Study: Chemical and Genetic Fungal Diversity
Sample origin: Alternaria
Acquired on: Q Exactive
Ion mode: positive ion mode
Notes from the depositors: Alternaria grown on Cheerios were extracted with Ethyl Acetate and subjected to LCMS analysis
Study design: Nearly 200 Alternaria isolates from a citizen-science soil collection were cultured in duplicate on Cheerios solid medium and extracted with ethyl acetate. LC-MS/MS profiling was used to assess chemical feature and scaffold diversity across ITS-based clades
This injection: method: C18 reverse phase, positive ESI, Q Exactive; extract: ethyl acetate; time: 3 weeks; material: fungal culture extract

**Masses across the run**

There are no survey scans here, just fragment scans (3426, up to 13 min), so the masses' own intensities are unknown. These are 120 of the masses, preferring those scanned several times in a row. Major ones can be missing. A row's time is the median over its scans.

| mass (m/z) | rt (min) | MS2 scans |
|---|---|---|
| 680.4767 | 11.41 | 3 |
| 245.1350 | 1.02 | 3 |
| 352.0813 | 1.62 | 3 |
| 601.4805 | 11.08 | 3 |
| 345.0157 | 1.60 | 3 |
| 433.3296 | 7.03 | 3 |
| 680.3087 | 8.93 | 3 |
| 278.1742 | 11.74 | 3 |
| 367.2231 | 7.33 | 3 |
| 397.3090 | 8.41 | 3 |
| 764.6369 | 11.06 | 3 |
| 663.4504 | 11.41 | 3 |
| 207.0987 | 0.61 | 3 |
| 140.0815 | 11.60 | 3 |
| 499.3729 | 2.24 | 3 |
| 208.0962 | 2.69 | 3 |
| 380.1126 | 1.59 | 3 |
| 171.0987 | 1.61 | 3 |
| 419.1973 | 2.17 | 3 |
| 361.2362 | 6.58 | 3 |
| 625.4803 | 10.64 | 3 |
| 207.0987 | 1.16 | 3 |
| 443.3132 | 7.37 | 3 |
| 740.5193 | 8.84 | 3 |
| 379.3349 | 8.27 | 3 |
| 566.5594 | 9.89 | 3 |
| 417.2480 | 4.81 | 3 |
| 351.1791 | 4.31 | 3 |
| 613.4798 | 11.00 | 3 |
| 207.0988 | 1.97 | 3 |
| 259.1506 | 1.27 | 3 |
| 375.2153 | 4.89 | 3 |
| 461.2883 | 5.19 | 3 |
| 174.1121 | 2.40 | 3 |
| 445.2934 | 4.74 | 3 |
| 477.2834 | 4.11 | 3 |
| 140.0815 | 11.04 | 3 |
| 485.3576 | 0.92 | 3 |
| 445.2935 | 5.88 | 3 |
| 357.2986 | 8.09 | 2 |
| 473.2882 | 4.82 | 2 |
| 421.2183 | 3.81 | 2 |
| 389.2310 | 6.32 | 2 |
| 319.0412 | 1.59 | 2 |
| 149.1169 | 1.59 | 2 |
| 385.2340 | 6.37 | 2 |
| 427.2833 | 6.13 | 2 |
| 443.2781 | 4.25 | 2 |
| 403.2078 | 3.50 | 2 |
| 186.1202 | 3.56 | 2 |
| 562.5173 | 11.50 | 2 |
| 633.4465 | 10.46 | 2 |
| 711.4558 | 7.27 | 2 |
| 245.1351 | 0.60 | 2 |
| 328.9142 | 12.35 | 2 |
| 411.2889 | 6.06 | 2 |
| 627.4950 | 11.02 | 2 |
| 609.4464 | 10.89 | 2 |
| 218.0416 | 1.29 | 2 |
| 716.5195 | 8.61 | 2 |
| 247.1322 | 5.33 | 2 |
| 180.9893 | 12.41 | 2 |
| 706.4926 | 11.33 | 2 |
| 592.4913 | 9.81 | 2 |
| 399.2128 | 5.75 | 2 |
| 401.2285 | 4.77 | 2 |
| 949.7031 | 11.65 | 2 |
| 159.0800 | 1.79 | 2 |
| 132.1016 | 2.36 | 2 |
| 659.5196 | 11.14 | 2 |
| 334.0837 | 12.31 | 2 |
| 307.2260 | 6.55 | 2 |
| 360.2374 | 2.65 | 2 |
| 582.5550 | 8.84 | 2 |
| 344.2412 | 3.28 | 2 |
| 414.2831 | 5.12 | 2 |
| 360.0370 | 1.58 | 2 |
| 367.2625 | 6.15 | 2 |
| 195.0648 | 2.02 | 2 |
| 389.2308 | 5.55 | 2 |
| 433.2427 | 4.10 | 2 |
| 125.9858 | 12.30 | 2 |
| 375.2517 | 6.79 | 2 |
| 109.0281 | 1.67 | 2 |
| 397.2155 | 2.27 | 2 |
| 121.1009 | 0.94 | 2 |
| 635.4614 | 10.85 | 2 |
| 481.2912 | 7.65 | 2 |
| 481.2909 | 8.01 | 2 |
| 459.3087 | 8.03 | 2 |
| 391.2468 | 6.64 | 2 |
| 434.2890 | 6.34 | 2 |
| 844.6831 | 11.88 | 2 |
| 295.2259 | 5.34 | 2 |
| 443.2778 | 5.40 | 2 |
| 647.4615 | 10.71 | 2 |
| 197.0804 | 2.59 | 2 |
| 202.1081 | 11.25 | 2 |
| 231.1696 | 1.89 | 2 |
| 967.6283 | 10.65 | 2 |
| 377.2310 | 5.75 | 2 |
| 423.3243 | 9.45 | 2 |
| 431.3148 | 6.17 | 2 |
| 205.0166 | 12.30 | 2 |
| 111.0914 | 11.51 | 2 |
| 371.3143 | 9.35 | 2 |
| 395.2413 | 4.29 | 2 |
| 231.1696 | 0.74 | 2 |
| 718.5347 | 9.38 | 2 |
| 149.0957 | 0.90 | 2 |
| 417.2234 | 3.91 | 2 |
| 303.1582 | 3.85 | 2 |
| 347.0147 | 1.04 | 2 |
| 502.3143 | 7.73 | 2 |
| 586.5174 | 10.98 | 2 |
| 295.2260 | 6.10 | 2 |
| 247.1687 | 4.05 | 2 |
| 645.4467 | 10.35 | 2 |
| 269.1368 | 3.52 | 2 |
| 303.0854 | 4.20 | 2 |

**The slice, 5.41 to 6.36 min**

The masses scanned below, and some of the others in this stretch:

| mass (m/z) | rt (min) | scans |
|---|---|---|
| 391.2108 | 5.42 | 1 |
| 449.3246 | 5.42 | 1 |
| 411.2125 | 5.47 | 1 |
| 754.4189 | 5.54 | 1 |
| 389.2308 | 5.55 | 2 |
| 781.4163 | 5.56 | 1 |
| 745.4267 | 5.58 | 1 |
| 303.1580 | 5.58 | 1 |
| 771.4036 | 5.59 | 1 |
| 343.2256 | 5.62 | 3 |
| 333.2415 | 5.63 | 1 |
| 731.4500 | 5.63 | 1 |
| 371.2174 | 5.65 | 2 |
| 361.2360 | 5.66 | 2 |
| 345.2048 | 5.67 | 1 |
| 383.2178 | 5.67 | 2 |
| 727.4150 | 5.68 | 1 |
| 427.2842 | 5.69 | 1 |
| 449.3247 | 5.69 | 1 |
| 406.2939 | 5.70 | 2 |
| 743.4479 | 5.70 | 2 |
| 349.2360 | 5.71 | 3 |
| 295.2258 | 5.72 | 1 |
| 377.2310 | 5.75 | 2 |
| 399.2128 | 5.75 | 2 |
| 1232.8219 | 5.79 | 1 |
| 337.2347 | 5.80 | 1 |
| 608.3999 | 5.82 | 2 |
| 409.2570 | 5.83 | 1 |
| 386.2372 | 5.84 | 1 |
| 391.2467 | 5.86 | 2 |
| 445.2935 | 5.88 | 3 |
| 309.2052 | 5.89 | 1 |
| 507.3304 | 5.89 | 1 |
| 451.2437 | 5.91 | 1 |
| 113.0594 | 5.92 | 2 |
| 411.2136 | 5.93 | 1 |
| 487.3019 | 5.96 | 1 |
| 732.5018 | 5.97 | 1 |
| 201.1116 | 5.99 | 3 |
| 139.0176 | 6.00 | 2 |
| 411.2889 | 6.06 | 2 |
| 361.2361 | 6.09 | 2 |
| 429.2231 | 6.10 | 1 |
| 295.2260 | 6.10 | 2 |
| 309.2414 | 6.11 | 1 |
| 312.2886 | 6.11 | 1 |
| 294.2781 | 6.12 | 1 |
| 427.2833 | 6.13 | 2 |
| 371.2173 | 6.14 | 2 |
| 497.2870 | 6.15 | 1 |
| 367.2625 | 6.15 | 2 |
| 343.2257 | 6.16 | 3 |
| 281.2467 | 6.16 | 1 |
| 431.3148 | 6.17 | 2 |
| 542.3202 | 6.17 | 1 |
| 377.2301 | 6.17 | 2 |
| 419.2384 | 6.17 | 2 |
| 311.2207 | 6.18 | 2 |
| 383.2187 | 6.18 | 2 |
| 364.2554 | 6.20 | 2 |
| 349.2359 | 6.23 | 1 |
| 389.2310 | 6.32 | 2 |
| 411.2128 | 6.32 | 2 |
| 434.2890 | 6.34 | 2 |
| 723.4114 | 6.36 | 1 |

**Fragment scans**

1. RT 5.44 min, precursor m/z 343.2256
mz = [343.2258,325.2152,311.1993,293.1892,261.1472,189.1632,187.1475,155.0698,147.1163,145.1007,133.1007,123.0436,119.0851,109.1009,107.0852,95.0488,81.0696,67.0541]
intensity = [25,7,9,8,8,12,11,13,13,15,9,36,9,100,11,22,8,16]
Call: Composition C22H31O3+; not identified further. Estimated probability 1.00. Class: Prenol lipids.
Peak assignments: 343.2258 C22H31O3+ precursor | 325.2152 C22H29O2+ loss of H2O | 311.1993 C21H27O2+ loss of CH4O | 293.1892 C21H25O+ | 261.1472 C16H21O3+ loss of C6H10 | 189.1632 C14H21+ loss of C8H10O3 | 187.1475 C14H19+ loss of C8H12O3 | 155.0698 C8H11O3+ loss of C14H20 | 147.1163 C11H15+ loss of C11H16O3 | 145.1007 C11H13+ loss of C11H18O3 | 133.1007 C10H13+ | 123.0436 C7H7O2+ | 119.0851 C9H11+ | 109.1009 C8H13+ | 107.0852 C8H11+ | 95.0488 C6H7O+ | 81.0696 C6H9+ | 67.0541 C5H7+

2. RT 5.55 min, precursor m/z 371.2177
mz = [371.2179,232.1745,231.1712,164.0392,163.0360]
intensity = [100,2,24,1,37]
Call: C21H32NaO4+; most likely C21H32O4 as [M+Na]+. No structure assigned. Estimated probability 0.91.
Chance of each structure for C21H32O4 [M+Na]+: 6% ACTG toxin B, CC(C)=CCC=C(C)C1CCC(C)(O)C1CC1=C(O)CCC(O)C1=O | 6% CC(C)=CCCC(C)C1(O)CCC2(C)OC3=C(CC21)C(=O)C(O)CC3 | 4% Tricycloalternarene I, CC(C)=CCCC(C)(O)C1CCC2(C)OC3=C(CC12)C(=O)C(O)CC3 | 84% not listed
Peak assignments: 371.2179 C21H32NaO4+ precursor | 231.1712 C14H24NaO+ loss of C7H8O3 | 163.0360 C7H8NaO3+

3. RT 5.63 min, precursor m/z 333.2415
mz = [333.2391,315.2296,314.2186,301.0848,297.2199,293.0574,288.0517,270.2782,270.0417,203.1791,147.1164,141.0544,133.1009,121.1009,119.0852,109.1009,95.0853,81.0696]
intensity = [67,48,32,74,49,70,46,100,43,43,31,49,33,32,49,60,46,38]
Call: Best ion formula, uncertain: C21H33O3+. Estimated probability 0.78.
Peak assignments: 333.2391 C21H33O3+ precursor | 297.2199 C21H29O+ loss of 2 H2O | 203.1791 C15H23+ loss of C6H10O3 | 147.1164 C11H15+ loss of C10H18O3 | 141.0544 C7H9O3+ loss of C14H24 | 133.1009 C10H13+ | 119.0852 C9H11+ | 109.1009 C8H13+ | 95.0853 C7H11+ | 81.0696 C6H9+

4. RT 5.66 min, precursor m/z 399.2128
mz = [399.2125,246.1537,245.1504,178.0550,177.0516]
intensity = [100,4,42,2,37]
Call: C22H32NaO5+; most likely C22H32O5 as [M+Na]+. No structure assigned. Estimated probability 0.98.
Peak assignments: 399.2125 C22H32NaO5+ precursor | 245.1504 C14H22NaO2+ loss of C8H10O3 | 177.0516 C8H10NaO3+

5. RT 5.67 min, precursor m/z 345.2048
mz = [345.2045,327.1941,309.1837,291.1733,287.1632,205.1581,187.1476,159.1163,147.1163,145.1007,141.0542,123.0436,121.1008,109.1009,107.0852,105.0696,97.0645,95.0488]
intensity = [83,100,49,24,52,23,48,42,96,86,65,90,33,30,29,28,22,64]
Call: Composition C21H29O4+; not identified further. Estimated probability 1.00.
Peak assignments: 345.2045 C21H29O4+ precursor | 327.1941 C21H27O3+ loss of H2O | 309.1837 C21H25O2+ loss of 2 H2O | 291.1733 C21H23O+ loss of 3 H2O | 287.1632 C18H23O3+ loss of C3H6O | 205.1581 C14H21O+ loss of C7H8O3 | 187.1476 C14H19+ loss of C7H10O4 | 159.1163 C12H15+ loss of C9H14O4 | 147.1163 C11H15+ loss of C10H14O4 | 145.1007 C11H13+ | 141.0542 C7H9O3+ | 123.0436 C7H7O2+ | 109.1009 C8H13+ | 107.0852 C8H11+ | 105.0696 C8H9+ | 97.0645 C6H9O+ | 95.0488 C6H7O+

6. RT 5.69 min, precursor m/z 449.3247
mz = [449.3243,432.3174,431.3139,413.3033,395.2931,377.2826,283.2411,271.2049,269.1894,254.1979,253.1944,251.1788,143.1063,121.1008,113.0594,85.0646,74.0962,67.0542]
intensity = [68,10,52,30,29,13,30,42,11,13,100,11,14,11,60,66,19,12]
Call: Best ion formula, uncertain: C27H45O5+. Estimated probability 0.59.
Peak assignments: 449.3243 C27H45O5+ precursor | 431.3139 C27H43O4+ loss of H2O | 413.3033 C27H41O3+ loss of 2 H2O | 395.2931 C27H39O2+ loss of 3 H2O | 377.2826 C27H37O+ | 283.2411 C21H31+ loss of C6H14O5 | 271.2049 C19H27O+ loss of C8H18O4 | 143.1063 C8H15O2+ | 113.0594 C6H9O2+ | 85.0646 C5H9O+ | 67.0542 C5H7+

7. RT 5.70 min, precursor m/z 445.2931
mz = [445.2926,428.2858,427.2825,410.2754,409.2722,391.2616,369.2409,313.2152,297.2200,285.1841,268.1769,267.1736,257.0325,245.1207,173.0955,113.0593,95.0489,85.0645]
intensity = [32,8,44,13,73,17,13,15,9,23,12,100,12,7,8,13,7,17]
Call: Composition C27H41O5+; not identified further. Estimated probability 1.00.
Peak assignments: 445.2926 C27H41O5+ precursor | 427.2825 C27H39O4+ loss of H2O | 409.2722 C27H37O3+ loss of 2 H2O | 391.2616 C27H35O2+ loss of 3 H2O | 369.2409 C24H33O3+ loss of C3H8O2 | 313.2152 C21H29O2+ loss of C6H12O3 | 297.2200 C21H29O+ loss of C6H12O4 | 285.1841 C19H25O2+ loss of C8H16O3 | 267.1736 C19H23O+ loss of C8H18O4 | 173.0955 C12H13O+ | 113.0593 C6H9O2+ | 95.0489 C6H7O+ | 85.0645 C5H9O+

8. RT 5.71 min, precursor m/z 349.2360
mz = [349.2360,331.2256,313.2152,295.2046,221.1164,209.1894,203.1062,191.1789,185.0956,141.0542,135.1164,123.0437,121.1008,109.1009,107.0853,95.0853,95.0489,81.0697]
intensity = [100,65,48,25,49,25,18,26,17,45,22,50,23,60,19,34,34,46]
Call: C21H33O4+; most likely C21H32O4 as [M+H]+. No structure assigned. Estimated probability 0.81.
Peak assignments: 349.2360 C21H33O4+ precursor | 331.2256 C21H31O3+ loss of H2O | 313.2152 C21H29O2+ loss of 2 H2O | 295.2046 C21H27O+ loss of 3 H2O | 221.1164 C13H17O3+ loss of C8H16O | 209.1894 C14H25O+ loss of C7H8O3 | 203.1062 C13H15O2+ loss of C8H18O2 | 191.1789 C14H23+ loss of C7H10O4 | 185.0956 C13H13O+ | 141.0542 C7H9O3+ | 135.1164 C10H15+ | 123.0437 C7H7O2+ | 109.1009 C8H13+ | 107.0853 C8H11+ | 95.0853 C7H11+ | 95.0489 C6H7O+ | 81.0697 C6H9+

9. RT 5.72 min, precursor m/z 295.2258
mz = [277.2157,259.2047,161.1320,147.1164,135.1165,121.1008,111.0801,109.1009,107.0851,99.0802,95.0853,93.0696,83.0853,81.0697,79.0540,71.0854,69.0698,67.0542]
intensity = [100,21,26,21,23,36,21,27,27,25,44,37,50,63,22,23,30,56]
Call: C18H31O3+; most likely C18H30O3 as [M+H]+. No structure assigned. Estimated probability 0.81. Class: Fatty Acyls.
Peak assignments: 277.2157 C18H29O2+ loss of H2O | 259.2047 C18H27O+ loss of 2 H2O | 161.1320 C12H17+ loss of C6H14O3 | 147.1164 C11H15+ loss of C7H16O3 | 135.1165 C10H15+ loss of C8H16O3 | 111.0801 C7H11O+ loss of C11H20O2 | 109.1009 C8H13+ loss of C10H18O3 | 107.0851 C8H11+ loss of C10H20O3 | 99.0802 C6H11O+ loss of C12H20O2 | 95.0853 C7H11+ | 93.0696 C7H9+ | 83.0853 C6H11+ | 81.0697 C6H9+ | 79.0540 C6H7+ | 71.0854 C5H11+ | 69.0698 C5H9+ | 67.0542 C5H7+

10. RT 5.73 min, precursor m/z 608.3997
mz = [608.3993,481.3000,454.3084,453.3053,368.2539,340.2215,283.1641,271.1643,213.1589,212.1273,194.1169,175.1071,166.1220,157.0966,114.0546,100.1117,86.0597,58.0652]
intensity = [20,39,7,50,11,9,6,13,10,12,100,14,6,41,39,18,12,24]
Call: Composition C31H54N5O7+; not identified further. Estimated probability 1.00. Class: Peptidomimetics.
Peak assignments: 608.3993 C31H54N5O7+ precursor | 481.3000 C24H41N4O6+ loss of C7H13NO | 453.3053 C23H41N4O5+ loss of C8H13NO2 | 368.2539 C19H34N3O4+ | 340.2215 C17H30N3O4+ | 283.1641 C14H23N2O4+ | 271.1643 C13H23N2O4+ | 213.1589 C11H21N2O2+ | 212.1273 C11H18NO3+ | 194.1169 C11H16NO2+ | 175.1071 C7H15N2O3+ | 166.1220 C10H16NO+ | 157.0966 C7H13N2O2+ | 114.0546 C5H8NO2+ | 100.1117 C6H14N+ | 86.0597 C4H8NO+ | 58.0652 C3H8N+

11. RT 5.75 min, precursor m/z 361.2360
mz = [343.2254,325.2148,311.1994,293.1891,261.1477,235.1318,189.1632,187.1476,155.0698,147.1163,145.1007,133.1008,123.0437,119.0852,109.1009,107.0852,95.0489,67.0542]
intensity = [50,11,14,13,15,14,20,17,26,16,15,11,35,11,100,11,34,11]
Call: Composition C22H33O4+; not identified further. Estimated probability 1.00.
Peak assignments: 343.2254 C22H31O3+ loss of H2O | 325.2148 C22H29O2+ loss of 2 H2O | 311.1994 C21H27O2+ | 293.1891 C21H25O+ | 261.1477 C16H21O3+ loss of C6H12O | 235.1318 C14H19O3+ loss of C8H14O | 189.1632 C14H21+ loss of C8H12O4 | 187.1476 C14H19+ loss of C8H14O4 | 155.0698 C8H11O3+ | 147.1163 C11H15+ | 145.1007 C11H13+ | 133.1008 C10H13+ | 123.0437 C7H7O2+ | 119.0852 C9H11+ | 109.1009 C8H13+ | 107.0852 C8H11+ | 95.0489 C6H7O+ | 67.0542 C5H7+

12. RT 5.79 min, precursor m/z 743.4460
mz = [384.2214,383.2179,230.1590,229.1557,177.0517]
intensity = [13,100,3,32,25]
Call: Best ion formula, uncertain: C44H64NaO8+. Estimated probability 0.81.
Peak assignments: 383.2179 C22H32NaO4+ | 229.1557 C14H22NaO+ | 177.0517 C8H10NaO3+

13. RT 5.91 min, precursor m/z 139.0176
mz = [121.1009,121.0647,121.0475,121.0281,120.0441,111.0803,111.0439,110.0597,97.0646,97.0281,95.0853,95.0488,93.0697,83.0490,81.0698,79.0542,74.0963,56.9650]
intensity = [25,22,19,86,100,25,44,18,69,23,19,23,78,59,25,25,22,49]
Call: No confident match or formula.

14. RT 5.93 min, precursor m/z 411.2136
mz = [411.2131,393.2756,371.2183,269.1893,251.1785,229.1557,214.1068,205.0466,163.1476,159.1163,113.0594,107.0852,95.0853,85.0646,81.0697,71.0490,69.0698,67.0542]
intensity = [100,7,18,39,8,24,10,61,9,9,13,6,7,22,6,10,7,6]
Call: C23H32NaO5+; most likely C23H32O5 as [M+Na]+. No structure assigned. Estimated probability 0.89.
Peak assignments: 411.2131 C23H32NaO5+ precursor | 269.1893 C19H25O+ loss of C4H7NaO4 | 251.1785 C19H23+ loss of C4H9NaO5 | 229.1557 C14H22NaO+ loss of C9H10O4 | 205.0466 C9H10NaO4+ | 163.1476 C12H19+ | 159.1163 C12H15+ | 113.0594 C6H9O2+ | 107.0852 C8H11+ | 95.0853 C7H11+ | 85.0646 C5H9O+ | 81.0697 C6H9+ | 71.0490 C4H7O+ | 69.0698 C5H9+ | 67.0542 C5H7+

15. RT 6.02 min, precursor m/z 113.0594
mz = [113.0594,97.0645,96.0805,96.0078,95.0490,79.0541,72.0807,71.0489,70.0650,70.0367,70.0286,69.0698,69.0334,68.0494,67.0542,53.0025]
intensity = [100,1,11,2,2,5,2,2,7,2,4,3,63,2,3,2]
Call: Low-mass fragments fit 79.0541 C6H7+, 70.0286 C3H4NO+, 69.0698 C5H9+, 69.0334 C4H5O+, 67.0542 C5H7+.

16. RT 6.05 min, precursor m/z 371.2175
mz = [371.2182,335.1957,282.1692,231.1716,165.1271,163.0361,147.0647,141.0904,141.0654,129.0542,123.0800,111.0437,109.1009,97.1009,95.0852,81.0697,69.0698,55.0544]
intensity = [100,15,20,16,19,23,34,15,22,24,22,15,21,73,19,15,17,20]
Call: C21H32NaO4+; most likely C21H32O4 as [M+Na]+. No structure assigned. A better scan would help confirm this. Estimated probability 0.88.
Peak assignments: 371.2182 C21H32NaO4+ precursor | 231.1716 C14H24NaO+ loss of C7H8O3 | 165.1271 C11H17O+ | 163.0361 C7H8NaO3+ | 147.0647 C6H11O4+ | 141.0904 C8H13O2+ | 129.0542 C6H9O3+ | 123.0800 C8H11O+ | 111.0437 C6H7O2+ | 109.1009 C8H13+ | 97.1009 C7H13+ | 95.0852 C7H11+ | 81.0697 C6H9+ | 69.0698 C5H9+ | 55.0544 C4H7+

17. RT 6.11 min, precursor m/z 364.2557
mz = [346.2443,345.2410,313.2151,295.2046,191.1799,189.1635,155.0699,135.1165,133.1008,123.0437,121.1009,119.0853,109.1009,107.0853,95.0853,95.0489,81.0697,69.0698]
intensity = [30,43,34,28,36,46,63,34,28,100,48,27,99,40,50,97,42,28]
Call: Best ion formula, uncertain: C22H35O4+. What was isolated is the M+1 isotope of that ion. Estimated probability 0.50.

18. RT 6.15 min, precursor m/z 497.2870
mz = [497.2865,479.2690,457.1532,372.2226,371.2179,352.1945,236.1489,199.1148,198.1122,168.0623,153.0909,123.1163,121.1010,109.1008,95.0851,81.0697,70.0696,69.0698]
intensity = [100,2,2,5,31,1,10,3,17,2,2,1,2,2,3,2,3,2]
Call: Low-mass fragments fit 153.0909 C9H13O2+, 109.1008 C8H13+, 95.0851 C7H11+, 81.0697 C6H9+, 69.0698 C5H9+.

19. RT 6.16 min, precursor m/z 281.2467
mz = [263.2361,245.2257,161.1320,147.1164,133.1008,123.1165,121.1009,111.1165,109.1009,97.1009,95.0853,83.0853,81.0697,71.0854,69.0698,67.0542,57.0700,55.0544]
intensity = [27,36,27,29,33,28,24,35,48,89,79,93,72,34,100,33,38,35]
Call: Composition C18H33O2+; not identified further. Estimated probability 1.00.
Peak assignments: 263.2361 C18H31O+ loss of H2O | 245.2257 C18H29+ loss of 2 H2O | 147.1164 C11H15+ | 133.1008 C10H13+ | 123.1165 C9H15+ loss of C9H18O2 | 111.1165 C8H15+ loss of C10H18O2 | 109.1009 C8H13+ loss of C10H20O2 | 97.1009 C7H13+ loss of C11H20O2 | 95.0853 C7H11+ loss of C11H22O2 | 83.0853 C6H11+ loss of C12H22O2 | 81.0697 C6H9+ | 71.0854 C5H11+ | 69.0698 C5H9+ | 67.0542 C5H7+ | 57.0700 C4H9+ | 55.0544 C4H7+

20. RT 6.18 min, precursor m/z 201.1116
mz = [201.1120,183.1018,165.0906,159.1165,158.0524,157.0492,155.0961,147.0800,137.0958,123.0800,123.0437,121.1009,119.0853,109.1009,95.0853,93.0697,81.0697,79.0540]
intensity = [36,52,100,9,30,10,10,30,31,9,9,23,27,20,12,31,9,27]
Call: Composition C10H17O4+; not identified further. Estimated probability 1.00.
Peak assignments: 201.1120 C10H17O4+ precursor | 183.1018 C10H15O3+ loss of H2O | 165.0906 C10H13O2+ loss of 2 H2O | 157.0492 C7H9O4+ loss of C3H8 | 147.0800 C10H11O+ loss of 3 H2O | 137.0958 C9H13O+ loss of CH2O2 + H2O | 123.0800 C8H11O+ loss of C2H6O3 | 123.0437 C7H7O2+ | 119.0853 C9H11+ | 109.1009 C8H13+ loss of C2H4O4 | 95.0853 C7H11+ loss of C3H6O4 | 93.0697 C7H9+ loss of C3H8O4 | 81.0697 C6H9+ loss of C4H8O4 | 79.0540 C6H7+ loss of C4H10O4

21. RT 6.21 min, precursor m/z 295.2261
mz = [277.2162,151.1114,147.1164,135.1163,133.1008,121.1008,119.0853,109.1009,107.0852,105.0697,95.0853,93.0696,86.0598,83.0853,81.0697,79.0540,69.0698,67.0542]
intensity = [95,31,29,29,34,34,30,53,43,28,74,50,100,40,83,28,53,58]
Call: Composition C18H31O3+; not identified further. Estimated probability 1.00.
Peak assignments: 277.2162 C18H29O2+ loss of H2O | 151.1114 C10H15O+ loss of C8H16O2 | 147.1164 C11H15+ loss of C7H16O3 | 135.1163 C10H15+ loss of C8H16O3 | 133.1008 C10H13+ loss of C8H18O3 | 119.0853 C9H11+ loss of C9H20O3 | 109.1009 C8H13+ loss of C10H18O3 | 107.0852 C8H11+ loss of C10H20O3 | 105.0697 C8H9+ loss of C10H22O3 | 95.0853 C7H11+ | 93.0696 C7H9+ | 83.0853 C6H11+ | 81.0697 C6H9+ | 79.0540 C6H7+ | 69.0698 C5H9+ | 67.0542 C5H7+

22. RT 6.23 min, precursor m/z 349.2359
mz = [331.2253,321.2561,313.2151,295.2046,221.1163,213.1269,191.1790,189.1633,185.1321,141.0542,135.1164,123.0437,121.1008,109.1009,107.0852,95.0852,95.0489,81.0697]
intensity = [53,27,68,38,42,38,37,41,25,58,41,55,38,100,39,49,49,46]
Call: Composition C21H33O4+; not identified further. Estimated probability 1.00.
Peak assignments: 331.2253 C21H31O3+ loss of H2O | 313.2151 C21H29O2+ loss of 2 H2O | 295.2046 C21H27O+ loss of 3 H2O | 221.1163 C13H17O3+ loss of C8H16O | 191.1790 C14H23+ loss of C7H10O4 | 189.1633 C14H21+ loss of C7H12O4 | 185.1321 C14H17+ loss of C7H16O4 | 141.0542 C7H9O3+ | 135.1164 C10H15+ | 123.0437 C7H7O2+ | 109.1009 C8H13+ | 107.0852 C8H11+ | 95.0852 C7H11+ | 95.0489 C6H7O+ | 81.0697 C6H9+

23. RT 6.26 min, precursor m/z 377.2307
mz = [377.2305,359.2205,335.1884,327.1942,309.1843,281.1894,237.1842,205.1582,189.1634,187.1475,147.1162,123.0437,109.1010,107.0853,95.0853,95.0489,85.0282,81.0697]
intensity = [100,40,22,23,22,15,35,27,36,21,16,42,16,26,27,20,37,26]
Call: Best ion formula, uncertain: C22H33O5+. Estimated probability 0.55.
Peak assignments: 377.2305 C22H33O5+ precursor | 359.2205 C22H31O4+ loss of H2O | 327.1942 C21H27O3+ | 309.1843 C21H25O2+ | 281.1894 C20H25O+ | 237.1842 C15H25O2+ loss of C7H8O3 | 205.1582 C14H21O+ loss of C8H12O4 | 189.1634 C14H21+ loss of C8H12O5 | 187.1475 C14H19+ loss of C8H14O5 | 147.1162 C11H15+ | 123.0437 C7H7O2+ | 109.1010 C8H13+ | 107.0853 C8H11+ | 95.0853 C7H11+ | 95.0489 C6H7O+ | 85.0282 C4H5O2+ | 81.0697 C6H9+

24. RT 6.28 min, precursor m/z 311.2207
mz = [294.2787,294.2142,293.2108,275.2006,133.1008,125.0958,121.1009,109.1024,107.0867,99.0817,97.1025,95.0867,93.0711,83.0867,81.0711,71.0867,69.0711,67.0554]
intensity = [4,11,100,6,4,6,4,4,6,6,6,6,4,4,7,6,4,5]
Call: C18H31O4+; most likely C18H30O4 as [M+H]+. No structure assigned. A better scan would help confirm this. Estimated probability 0.78.
Peak assignments: 293.2108 C18H29O3+ loss of H2O | 275.2006 C18H27O2+ loss of 2 H2O | 125.0958 C8H13O+ loss of C10H18O3

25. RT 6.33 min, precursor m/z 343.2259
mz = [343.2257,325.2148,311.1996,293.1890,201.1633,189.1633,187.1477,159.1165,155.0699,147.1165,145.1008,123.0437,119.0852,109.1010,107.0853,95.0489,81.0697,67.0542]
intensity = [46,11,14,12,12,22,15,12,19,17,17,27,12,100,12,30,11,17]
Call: Composition C22H31O3+; not identified further. Estimated probability 1.00.
Peak assignments: 343.2257 C22H31O3+ precursor | 325.2148 C22H29O2+ loss of H2O | 311.1996 C21H27O2+ loss of CH4O | 293.1890 C21H25O+ | 201.1633 C15H21+ loss of C7H10O3 | 189.1633 C14H21+ loss of C8H10O3 | 187.1477 C14H19+ loss of C8H12O3 | 159.1165 C12H15+ loss of C10H16O3 | 155.0699 C8H11O3+ loss of C14H20 | 147.1165 C11H15+ loss of C11H16O3 | 145.1008 C11H13+ loss of C11H18O3 | 123.0437 C7H7O2+ | 119.0852 C9H11+ | 109.1010 C8H13+ | 107.0853 C8H11+ | 95.0489 C6H7O+ | 81.0697 C6H9+ | 67.0542 C5H7+

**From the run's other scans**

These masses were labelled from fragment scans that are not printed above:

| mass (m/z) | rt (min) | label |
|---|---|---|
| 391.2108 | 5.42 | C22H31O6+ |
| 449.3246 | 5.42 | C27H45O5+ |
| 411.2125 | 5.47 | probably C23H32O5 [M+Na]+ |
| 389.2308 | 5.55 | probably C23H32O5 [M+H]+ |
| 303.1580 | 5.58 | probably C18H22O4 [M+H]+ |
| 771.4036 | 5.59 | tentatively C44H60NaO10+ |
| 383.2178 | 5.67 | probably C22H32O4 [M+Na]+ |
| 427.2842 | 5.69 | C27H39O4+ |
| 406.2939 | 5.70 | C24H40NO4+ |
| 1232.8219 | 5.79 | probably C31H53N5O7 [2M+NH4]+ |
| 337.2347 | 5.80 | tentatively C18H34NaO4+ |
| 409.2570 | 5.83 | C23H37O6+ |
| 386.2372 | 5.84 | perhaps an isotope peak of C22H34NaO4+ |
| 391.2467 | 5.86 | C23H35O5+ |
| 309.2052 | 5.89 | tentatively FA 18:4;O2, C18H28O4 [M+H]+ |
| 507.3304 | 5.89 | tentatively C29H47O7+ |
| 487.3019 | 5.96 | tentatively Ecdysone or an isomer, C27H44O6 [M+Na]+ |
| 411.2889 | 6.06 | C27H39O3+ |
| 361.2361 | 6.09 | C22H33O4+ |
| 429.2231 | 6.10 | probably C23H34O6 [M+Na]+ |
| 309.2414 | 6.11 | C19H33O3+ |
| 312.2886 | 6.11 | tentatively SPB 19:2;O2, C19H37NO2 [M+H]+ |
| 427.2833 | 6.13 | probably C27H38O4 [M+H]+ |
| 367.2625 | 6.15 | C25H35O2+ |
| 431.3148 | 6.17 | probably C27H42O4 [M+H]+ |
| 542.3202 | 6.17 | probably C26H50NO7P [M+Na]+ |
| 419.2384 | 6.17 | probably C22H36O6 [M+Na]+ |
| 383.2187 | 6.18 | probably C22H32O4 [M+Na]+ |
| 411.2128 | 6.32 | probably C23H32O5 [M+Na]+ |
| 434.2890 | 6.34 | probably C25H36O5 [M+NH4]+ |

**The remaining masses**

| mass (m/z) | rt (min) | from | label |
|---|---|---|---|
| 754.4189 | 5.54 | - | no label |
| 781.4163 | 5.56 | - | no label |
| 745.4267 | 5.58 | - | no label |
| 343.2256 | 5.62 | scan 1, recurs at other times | C22H31O3+ (perhaps background, or a peak's tail) |
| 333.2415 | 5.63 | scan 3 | tentatively C21H33O3+ |
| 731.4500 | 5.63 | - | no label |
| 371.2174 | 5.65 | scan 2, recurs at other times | probably C21H32O4 [M+Na]+ (perhaps background, or a peak's tail) |
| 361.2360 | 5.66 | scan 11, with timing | probably [M+H]+ of the molecule that gives 383.2178 (C22H32O4) |
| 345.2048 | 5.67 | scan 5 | C21H29O4+ |
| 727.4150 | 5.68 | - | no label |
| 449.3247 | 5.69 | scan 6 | tentatively C27H45O5+ |
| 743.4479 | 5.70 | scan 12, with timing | probably [2M+Na]+ of the molecule that gives 383.2178 (C22H32O4) |
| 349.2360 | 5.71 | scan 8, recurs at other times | probably C21H32O4 [M+H]+ (perhaps background, or a peak's tail) |
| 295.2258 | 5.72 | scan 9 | probably C18H30O3 [M+H]+ |
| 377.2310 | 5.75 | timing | probably [M+H]+ of the molecule that gives 399.2128 (C22H32O5) |
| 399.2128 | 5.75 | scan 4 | probably C22H32O5 [M+Na]+ |
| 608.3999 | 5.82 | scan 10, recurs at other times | C31H54N5O7+ (perhaps background, or a peak's tail) |
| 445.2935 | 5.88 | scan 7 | C27H41O5+ |
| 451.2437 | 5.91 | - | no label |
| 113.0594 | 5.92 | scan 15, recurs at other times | no label (perhaps background, or a peak's tail) |
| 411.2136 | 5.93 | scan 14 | probably C23H32O5 [M+Na]+ |
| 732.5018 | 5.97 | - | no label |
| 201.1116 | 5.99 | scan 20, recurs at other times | C10H17O4+ (perhaps background, or a peak's tail) |
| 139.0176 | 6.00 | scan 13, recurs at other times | no label (perhaps background, or a peak's tail) |
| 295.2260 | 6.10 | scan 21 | C18H31O3+ |
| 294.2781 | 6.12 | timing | probably [M+H-H2O]+ of the molecule that gives 312.2886 (tentatively SPB 19:2;O2) |
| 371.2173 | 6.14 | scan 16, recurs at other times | probably C21H32O4 [M+Na]+ (perhaps background, or a peak's tail) |
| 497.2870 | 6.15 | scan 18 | no label |
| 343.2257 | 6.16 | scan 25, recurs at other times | C22H31O3+ (perhaps background, or a peak's tail) |
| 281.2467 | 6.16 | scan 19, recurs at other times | C18H33O2+ (perhaps background, or a peak's tail) |
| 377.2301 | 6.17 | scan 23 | tentatively C22H33O5+ |
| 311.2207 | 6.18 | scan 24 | probably C18H30O4 [M+H]+ |
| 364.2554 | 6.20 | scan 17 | perhaps an isotope peak of C22H35O4+ |
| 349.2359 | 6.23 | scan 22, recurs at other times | C21H33O4+ (perhaps background, or a peak's tail) |
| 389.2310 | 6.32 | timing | probably [M+H]+ of the molecule that gives 411.2128 (C23H32O5) |
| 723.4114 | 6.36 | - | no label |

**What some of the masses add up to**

- At 5.67 min, 3 masses probably come from one molecule, C22H32O4: 383.2178 [M+Na]+, 361.2360 [M+H]+ and 743.4479 [2M+Na]+.
- At 5.75 min, 2 masses probably come from one molecule, C22H32O5: 399.2128 [M+Na]+ and 377.2310 [M+H]+.
- At 6.11 min, 2 masses probably come from one molecule, tentatively SPB 19:2;O2 (C19H37NO2): 312.2886 [M+H]+ and 294.2781 [M+H-H2O]+.
- At 6.32 min, 2 masses probably come from one molecule, C23H32O5: 411.2128 [M+Na]+ and 389.2310 [M+H]+.